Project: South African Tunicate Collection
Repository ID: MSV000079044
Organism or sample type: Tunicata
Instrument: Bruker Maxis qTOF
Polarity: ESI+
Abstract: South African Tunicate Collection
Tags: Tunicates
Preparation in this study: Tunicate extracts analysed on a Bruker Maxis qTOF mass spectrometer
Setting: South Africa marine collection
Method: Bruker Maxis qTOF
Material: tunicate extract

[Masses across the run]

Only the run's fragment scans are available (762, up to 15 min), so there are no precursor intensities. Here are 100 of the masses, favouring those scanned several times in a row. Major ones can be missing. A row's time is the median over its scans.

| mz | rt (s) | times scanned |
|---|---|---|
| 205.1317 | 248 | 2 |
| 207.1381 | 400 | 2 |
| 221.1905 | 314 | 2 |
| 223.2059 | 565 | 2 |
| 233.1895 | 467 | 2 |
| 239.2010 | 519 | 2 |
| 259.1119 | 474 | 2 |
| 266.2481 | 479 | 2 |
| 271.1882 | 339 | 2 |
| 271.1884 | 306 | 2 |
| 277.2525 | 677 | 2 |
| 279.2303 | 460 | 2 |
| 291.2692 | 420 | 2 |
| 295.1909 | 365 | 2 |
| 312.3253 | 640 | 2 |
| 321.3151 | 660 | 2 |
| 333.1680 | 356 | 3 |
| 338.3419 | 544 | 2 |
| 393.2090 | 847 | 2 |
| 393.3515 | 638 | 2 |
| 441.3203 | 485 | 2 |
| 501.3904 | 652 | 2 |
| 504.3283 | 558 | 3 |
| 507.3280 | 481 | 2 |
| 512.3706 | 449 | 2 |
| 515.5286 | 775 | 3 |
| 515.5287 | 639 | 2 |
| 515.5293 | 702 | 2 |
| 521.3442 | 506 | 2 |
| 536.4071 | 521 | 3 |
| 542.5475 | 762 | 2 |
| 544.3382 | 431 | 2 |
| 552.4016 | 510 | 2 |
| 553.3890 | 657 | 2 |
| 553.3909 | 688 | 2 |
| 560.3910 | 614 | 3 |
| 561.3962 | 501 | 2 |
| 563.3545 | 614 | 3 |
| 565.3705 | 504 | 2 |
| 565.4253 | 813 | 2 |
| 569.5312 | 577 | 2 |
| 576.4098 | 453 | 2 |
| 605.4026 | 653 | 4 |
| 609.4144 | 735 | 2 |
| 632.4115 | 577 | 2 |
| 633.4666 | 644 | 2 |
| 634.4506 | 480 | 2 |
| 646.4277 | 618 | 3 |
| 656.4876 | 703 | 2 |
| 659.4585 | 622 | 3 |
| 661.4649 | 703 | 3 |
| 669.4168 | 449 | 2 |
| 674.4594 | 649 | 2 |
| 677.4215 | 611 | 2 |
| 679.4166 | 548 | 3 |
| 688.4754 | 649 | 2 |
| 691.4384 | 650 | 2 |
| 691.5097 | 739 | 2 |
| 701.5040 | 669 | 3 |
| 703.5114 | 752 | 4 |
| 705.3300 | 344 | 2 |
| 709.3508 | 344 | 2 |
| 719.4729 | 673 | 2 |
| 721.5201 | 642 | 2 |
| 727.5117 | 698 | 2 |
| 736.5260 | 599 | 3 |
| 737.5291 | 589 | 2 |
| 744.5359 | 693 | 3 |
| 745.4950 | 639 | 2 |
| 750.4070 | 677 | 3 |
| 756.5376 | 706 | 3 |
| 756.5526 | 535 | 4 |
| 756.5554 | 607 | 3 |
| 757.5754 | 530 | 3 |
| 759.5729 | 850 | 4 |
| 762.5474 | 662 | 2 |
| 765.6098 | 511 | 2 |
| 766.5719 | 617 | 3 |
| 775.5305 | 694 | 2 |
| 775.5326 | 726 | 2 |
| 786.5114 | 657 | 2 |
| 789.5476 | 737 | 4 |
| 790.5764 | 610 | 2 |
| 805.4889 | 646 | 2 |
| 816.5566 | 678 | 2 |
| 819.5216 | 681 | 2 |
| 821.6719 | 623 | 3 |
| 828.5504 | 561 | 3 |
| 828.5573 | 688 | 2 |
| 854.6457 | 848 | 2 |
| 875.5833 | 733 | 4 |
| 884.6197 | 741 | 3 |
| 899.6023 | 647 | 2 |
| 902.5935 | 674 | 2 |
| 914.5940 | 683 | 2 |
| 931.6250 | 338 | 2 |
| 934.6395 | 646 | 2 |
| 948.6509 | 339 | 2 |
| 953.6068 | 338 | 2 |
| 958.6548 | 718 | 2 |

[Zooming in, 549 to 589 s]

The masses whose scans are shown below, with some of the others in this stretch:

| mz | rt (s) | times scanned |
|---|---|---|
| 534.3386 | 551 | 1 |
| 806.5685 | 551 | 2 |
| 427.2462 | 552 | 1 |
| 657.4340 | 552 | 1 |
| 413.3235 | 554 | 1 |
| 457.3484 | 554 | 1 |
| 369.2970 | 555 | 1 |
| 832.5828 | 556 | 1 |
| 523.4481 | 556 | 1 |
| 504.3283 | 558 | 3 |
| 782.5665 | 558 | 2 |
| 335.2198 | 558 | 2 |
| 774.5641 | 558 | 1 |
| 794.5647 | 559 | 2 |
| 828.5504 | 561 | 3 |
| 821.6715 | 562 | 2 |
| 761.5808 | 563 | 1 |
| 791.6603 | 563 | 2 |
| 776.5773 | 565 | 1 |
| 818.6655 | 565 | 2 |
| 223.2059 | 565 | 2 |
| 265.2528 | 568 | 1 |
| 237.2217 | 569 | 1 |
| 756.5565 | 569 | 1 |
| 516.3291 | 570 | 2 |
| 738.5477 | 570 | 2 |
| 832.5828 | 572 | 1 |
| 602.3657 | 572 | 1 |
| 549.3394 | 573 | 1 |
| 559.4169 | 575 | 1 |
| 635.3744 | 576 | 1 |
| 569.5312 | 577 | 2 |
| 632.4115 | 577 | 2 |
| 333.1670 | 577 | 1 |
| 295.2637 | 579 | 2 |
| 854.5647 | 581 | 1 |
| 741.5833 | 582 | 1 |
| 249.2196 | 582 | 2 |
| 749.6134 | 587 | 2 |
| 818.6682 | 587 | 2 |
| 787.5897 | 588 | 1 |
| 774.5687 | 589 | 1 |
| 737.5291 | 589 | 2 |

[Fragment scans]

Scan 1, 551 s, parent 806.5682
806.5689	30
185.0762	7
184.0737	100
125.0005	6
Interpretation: [M+H]+ of PC 38:6, C46H80NO8P (rule-based lipid annotation). Only the total of carbons and double bonds is known.
Peaks: m/z 125.0005 C2H6O4P+; m/z 184.0737 C5H15NO4P+; m/z 806.5689 precursor

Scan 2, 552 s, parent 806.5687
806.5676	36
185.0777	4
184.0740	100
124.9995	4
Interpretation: phosphatidylcholine; PC 38:6; C46H80NO8P; [M+H]+. Only the total of carbons and double bonds is known.
Peaks: m/z 124.9995 C2H6O4P+; m/z 184.0740 C5H15NO4P+; m/z 806.5676 precursor

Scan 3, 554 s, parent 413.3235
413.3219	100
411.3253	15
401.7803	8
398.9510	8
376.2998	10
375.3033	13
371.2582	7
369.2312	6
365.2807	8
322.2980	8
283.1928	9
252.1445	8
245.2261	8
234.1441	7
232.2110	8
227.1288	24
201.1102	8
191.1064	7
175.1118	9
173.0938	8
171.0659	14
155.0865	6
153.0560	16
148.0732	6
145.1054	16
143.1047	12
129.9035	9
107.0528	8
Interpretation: Fragments with one fitting formula: 155.0865 C12H11+.

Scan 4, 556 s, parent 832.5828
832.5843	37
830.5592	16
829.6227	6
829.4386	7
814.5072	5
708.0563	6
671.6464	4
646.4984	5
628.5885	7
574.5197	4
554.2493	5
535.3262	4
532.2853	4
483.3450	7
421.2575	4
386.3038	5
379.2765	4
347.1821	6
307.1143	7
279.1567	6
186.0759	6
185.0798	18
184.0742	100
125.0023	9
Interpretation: phosphatidylcholine; PC 40:7; C48H82NO8P; [M+H]+. Sum composition; the individual chains are not resolved.
Peaks: m/z 184.0742 C5H15NO4P+; m/z 307.1143 C23H15O+; m/z 532.2853 C29H43NO6P+; m/z 574.5197 C37H68NO3+; m/z 628.5885 C38H78NO5+; m/z 646.4984 C39H69NO4P+ (loss of C9H14O4); m/z 832.5843 precursor

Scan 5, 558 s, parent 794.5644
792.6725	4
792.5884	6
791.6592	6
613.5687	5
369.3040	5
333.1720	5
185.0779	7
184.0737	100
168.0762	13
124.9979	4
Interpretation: Ion C45H81NO8P+, likely [M+H]+ of C45H80NO8P; structure open. Likely class: Glycerophospholipids.
Peaks: m/z 184.0737 C5H15NO4P+; m/z 333.1720 C19H25O5+

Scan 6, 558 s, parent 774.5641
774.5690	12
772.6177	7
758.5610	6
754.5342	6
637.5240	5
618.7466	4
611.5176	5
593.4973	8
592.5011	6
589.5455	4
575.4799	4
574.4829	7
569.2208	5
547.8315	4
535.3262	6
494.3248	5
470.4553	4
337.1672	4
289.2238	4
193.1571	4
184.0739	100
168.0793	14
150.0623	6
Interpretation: Ion C42H81NO9P+, likely [M+H]+ of C42H80NO9P; structure open. Likely class: Glycerophospholipids.
Peaks: m/z 168.0793 C5H15NO3P+; m/z 184.0739 C5H15NO4P+; m/z 337.1672 C18H25O6+; m/z 470.4553 C29H60NO3+; m/z 494.3248 C24H49NO7P+; m/z 574.4829 C36H64NO4+; m/z 611.5176 C37H72O4P+ (loss of C5H9NO5); m/z 774.5690 precursor

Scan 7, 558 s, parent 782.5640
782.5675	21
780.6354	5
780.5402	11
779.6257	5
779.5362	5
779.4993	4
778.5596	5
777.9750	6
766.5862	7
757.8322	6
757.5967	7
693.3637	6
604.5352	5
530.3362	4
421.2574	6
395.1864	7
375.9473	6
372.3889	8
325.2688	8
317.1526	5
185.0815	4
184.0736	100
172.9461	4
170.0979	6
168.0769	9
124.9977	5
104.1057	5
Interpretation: Probably PC 36:4, C44H80NO8P, as [M+H]+.
Peaks: m/z 170.0979 C12H12N+; m/z 184.0736 C5H15NO4P+; m/z 185.0815 C9H13O4+; m/z 782.5675 precursor

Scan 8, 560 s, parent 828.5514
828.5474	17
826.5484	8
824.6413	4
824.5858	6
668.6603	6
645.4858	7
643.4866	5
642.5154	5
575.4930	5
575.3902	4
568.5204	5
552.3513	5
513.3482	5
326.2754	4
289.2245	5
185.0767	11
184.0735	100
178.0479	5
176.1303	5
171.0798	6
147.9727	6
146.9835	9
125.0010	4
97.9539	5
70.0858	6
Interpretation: Lipid PC 40:9 (C48H78NO8P, [M+H]+); chains and positions are not fixed.
Peaks: m/z 125.0010 C2H6O4P+; m/z 146.9835 C4H4O4P+; m/z 184.0735 C5H15NO4P+; m/z 513.3482 C32H50O3P+; m/z 828.5474 precursor

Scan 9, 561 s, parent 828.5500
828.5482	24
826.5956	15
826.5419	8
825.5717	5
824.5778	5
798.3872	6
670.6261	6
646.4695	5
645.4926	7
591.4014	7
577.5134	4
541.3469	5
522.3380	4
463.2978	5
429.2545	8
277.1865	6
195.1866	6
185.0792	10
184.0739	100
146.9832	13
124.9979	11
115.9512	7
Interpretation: Ion C48H79NO8P+, likely [M+H]+ of C48H78NO8P; structure open. Likely class: Glycerophospholipids.
Peaks: m/z 146.9832 C4H4O4P+; m/z 184.0739 C5H15NO4P+; m/z 429.2545 C26H38O3P+; m/z 463.2978 C27H44O4P+; m/z 522.3380 C29H49NO5P+; m/z 541.3469 C33H50O4P+; m/z 645.4926 C43H65O4+ (loss of C5H14NO4P); m/z 828.5482 precursor

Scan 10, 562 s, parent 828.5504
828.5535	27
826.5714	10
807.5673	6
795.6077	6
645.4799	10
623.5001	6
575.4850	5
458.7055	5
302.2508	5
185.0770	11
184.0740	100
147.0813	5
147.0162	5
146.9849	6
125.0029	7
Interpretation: Ion C48H79NO8P+, likely [M+H]+ of C48H78NO8P; structure open. Likely class: Glycerophospholipids.
Peaks: m/z 146.9849 C4H4O4P+; m/z 147.0813 C10H11O+; m/z 184.0740 C5H15NO4P+; m/z 302.2508 C20H32NO+; m/z 828.5535 precursor

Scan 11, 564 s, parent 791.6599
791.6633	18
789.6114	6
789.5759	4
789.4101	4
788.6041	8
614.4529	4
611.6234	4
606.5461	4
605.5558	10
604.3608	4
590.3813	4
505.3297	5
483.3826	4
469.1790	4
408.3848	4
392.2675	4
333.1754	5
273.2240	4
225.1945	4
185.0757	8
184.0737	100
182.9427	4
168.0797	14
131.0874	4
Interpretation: Probably PC O-36:1, C44H88NO7P, as [M+NH4]+. This scan alone may not settle the call.
Peaks: m/z 168.0797 C5H15NO3P+; m/z 184.0737 C5H15NO4P+; m/z 273.2240 C19H29O+; m/z 408.3848 C26H50NO2+; m/z 483.3826 C25H56O6P+; m/z 791.6633 precursor

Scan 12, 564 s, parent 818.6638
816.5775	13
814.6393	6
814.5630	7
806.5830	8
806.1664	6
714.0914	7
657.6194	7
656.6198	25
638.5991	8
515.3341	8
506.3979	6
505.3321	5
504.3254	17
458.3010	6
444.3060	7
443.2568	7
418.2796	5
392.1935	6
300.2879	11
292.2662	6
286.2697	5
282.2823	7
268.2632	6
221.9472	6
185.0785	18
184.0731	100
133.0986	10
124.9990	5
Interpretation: Level 3: PC 38:0 | C46H92NO8P | [M+H]+. Only the total of carbons and double bonds is known.
Peaks: m/z 124.9990 C2H6O4P+; m/z 184.0731 C5H15NO4P+; m/z 268.2632 C17H34NO+; m/z 292.2662 C19H34NO+; m/z 300.2879 C18H38NO2+; m/z 505.3321 C26H50O7P+; m/z 506.3979 C27H57NO5P+; m/z 656.6198 C40H82NO5+ (loss of C6H11O3P); m/z 657.6194 C44H81O3+

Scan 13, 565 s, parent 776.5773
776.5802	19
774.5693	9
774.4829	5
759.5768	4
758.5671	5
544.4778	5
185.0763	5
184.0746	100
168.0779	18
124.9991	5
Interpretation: Ion C42H83NO9P+, likely [M+H]+ of C42H82NO9P; structure open. Likely class: Glycerophospholipids.
Peaks: m/z 124.9991 C2H6O4P+; m/z 168.0779 C5H15NO3P+; m/z 758.5671 C42H81NO8P+ (loss of H2O); m/z 776.5802 precursor

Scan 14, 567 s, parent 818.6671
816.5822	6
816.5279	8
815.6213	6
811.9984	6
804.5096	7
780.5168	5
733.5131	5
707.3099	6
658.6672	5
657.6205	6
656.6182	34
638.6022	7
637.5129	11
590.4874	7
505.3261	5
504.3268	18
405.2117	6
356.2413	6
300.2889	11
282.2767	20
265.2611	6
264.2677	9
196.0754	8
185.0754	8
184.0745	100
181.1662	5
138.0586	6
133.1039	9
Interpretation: Fragments are those of a phosphatidylcholine. Mass fits PC 38:0, C46H92NO8P, as [M+H]+. Only the total of carbons and double bonds is known.
Peaks: m/z 184.0745 C5H15NO4P+; m/z 196.0754 C13H10NO+; m/z 264.2677 C18H34N+; m/z 300.2889 C18H38NO2+; m/z 356.2413 C19H34NO5+; m/z 505.3261 C26H50O7P+; m/z 590.4874 C33H69NO5P+; m/z 637.5129 C35H74O7P+ (loss of C11H19NO); m/z 656.6182 C40H82NO5+ (loss of C6H11O3P)

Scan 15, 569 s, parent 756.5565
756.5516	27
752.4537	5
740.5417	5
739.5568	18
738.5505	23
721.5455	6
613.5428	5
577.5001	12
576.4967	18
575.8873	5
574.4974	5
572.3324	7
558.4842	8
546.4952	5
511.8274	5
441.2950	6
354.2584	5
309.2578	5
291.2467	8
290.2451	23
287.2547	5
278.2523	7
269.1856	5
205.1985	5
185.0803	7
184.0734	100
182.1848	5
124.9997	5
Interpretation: Lipid: PC 34:3 (C42H78NO8P, [M+H]+).
Peaks: m/z 124.9997 C2H6O4P+; m/z 184.0734 C5H15NO4P+; m/z 185.0803 C9H13O4+; m/z 441.2950 C21H46O7P+; m/z 572.3324 C29H51NO8P+ (loss of C13H28); m/z 738.5505 C42H77NO7P+ (loss of H2O); m/z 756.5516 precursor

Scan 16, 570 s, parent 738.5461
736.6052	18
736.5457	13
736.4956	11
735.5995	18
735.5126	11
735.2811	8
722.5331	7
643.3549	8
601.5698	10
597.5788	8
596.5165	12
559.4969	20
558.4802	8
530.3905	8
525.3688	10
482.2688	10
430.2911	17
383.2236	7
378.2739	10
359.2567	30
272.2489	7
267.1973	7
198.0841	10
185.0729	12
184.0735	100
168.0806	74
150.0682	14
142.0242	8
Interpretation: Level 3: PC O-34:5 | C42H76NO7P | [M+H]+.
Peaks: m/z 168.0806 C12H10N+; m/z 184.0735 C5H15NO4P+; m/z 267.1973 C16H27O3+; m/z 359.2567 C23H35O3+; m/z 383.2236 C24H31O4+; m/z 430.2911 C19H45NO7P+; m/z 482.2688 C25H41NO6P+; m/z 525.3688 C30H54O5P+; m/z 596.5165 C36H71NO3P+ (loss of C6H6O4)

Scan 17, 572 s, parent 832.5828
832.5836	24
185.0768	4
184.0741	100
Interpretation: phosphatidylcholine; PC 40:7; C48H82NO8P; [M+H]+. Sum composition; the individual chains are not resolved.
Peaks: m/z 184.0741 C5H15NO4P+; m/z 832.5836 precursor

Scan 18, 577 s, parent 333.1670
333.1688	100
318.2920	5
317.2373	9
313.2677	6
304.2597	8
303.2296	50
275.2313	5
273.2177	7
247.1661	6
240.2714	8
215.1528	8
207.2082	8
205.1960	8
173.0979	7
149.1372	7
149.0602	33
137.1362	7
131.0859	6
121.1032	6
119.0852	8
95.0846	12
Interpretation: Neutral losses: C3H2O3 to 247.1661. Fragments with one fitting formula: 131.0859 C10H11+.

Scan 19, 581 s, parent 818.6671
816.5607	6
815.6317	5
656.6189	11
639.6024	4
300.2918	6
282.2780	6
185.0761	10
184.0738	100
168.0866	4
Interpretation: PC 38:0, C46H92NO8P, [M+H]+; phosphatidylcholine by its class-specific fragments.
Peaks: m/z 168.0866 C5H14NO5+; m/z 184.0738 C5H15NO4P+; m/z 282.2780 C18H36NO+; m/z 300.2918 C18H38NO2+; m/z 656.6189 C40H82NO5+ (loss of C6H11O3P)

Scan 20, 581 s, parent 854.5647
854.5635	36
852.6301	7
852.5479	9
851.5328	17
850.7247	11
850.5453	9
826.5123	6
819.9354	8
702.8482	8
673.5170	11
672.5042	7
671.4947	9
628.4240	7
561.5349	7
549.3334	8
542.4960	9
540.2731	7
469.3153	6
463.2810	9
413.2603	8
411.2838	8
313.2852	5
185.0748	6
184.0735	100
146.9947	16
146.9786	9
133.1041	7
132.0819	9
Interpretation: Best ion formula, uncertain: C48H82NNaO8P+. Another ion of the same compound would help confirm this.
Peaks: m/z 132.0819 C9H10N+; m/z 854.5635 precursor

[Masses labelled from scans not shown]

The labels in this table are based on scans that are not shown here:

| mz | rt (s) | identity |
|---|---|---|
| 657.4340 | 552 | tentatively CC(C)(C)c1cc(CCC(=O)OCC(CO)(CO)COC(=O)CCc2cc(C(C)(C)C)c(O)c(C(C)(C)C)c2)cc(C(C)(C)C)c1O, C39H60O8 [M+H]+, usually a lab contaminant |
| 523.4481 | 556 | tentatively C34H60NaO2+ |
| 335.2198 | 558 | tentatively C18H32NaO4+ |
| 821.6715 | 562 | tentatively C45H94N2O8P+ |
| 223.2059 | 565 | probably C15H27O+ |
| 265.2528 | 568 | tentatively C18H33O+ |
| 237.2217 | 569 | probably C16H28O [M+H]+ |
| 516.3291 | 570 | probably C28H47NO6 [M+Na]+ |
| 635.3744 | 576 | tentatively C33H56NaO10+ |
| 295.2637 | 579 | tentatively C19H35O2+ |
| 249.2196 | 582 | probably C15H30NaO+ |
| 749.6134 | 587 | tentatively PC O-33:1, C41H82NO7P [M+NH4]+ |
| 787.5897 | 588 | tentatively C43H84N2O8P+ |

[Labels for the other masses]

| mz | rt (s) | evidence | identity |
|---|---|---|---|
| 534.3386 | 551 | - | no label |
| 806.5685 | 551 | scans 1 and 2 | PC 38:6, C46H80NO8P [M+H]+ |
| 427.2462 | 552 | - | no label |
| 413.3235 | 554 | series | likely a PEG-type polymer or detergent, one of a series with steps of C2H4O |
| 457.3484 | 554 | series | likely a PEG-type polymer or detergent, one of a series with steps of C2H4O |
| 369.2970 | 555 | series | likely a PEG-type polymer or detergent, one of a series with steps of C2H4O |
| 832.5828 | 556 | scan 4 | PC 40:7, C48H82NO8P [M+H]+ |
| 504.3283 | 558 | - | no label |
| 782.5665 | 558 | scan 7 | likely PC 36:4, C44H80NO8P [M+H]+ |
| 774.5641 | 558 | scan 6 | probably C42H80NO9P [M+H]+ |
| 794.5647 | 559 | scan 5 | probably C45H80NO8P [M+H]+ |
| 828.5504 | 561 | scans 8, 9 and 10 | PC 40:9, C48H78NO8P [M+H]+ |
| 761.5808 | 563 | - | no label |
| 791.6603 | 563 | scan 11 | likely PC O-36:1, C44H88NO7P [M+NH4]+ |
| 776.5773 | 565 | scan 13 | probably C42H82NO9P [M+H]+ |
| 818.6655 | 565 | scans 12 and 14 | PC 38:0, C46H92NO8P [M+H]+ |
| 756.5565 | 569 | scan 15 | PC 34:3, C42H78NO8P [M+H]+ |
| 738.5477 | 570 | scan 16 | PC O-34:5, C42H76NO7P [M+H]+ |
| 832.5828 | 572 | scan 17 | PC 40:7, C48H82NO8P [M+H]+ |
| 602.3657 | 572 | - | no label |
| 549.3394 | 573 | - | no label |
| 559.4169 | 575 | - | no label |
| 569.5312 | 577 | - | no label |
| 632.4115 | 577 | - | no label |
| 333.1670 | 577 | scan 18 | no label |
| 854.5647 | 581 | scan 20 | tentatively C48H82NNaO8P+ |
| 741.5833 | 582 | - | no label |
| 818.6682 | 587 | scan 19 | PC 38:0, C46H92NO8P [M+H]+ |
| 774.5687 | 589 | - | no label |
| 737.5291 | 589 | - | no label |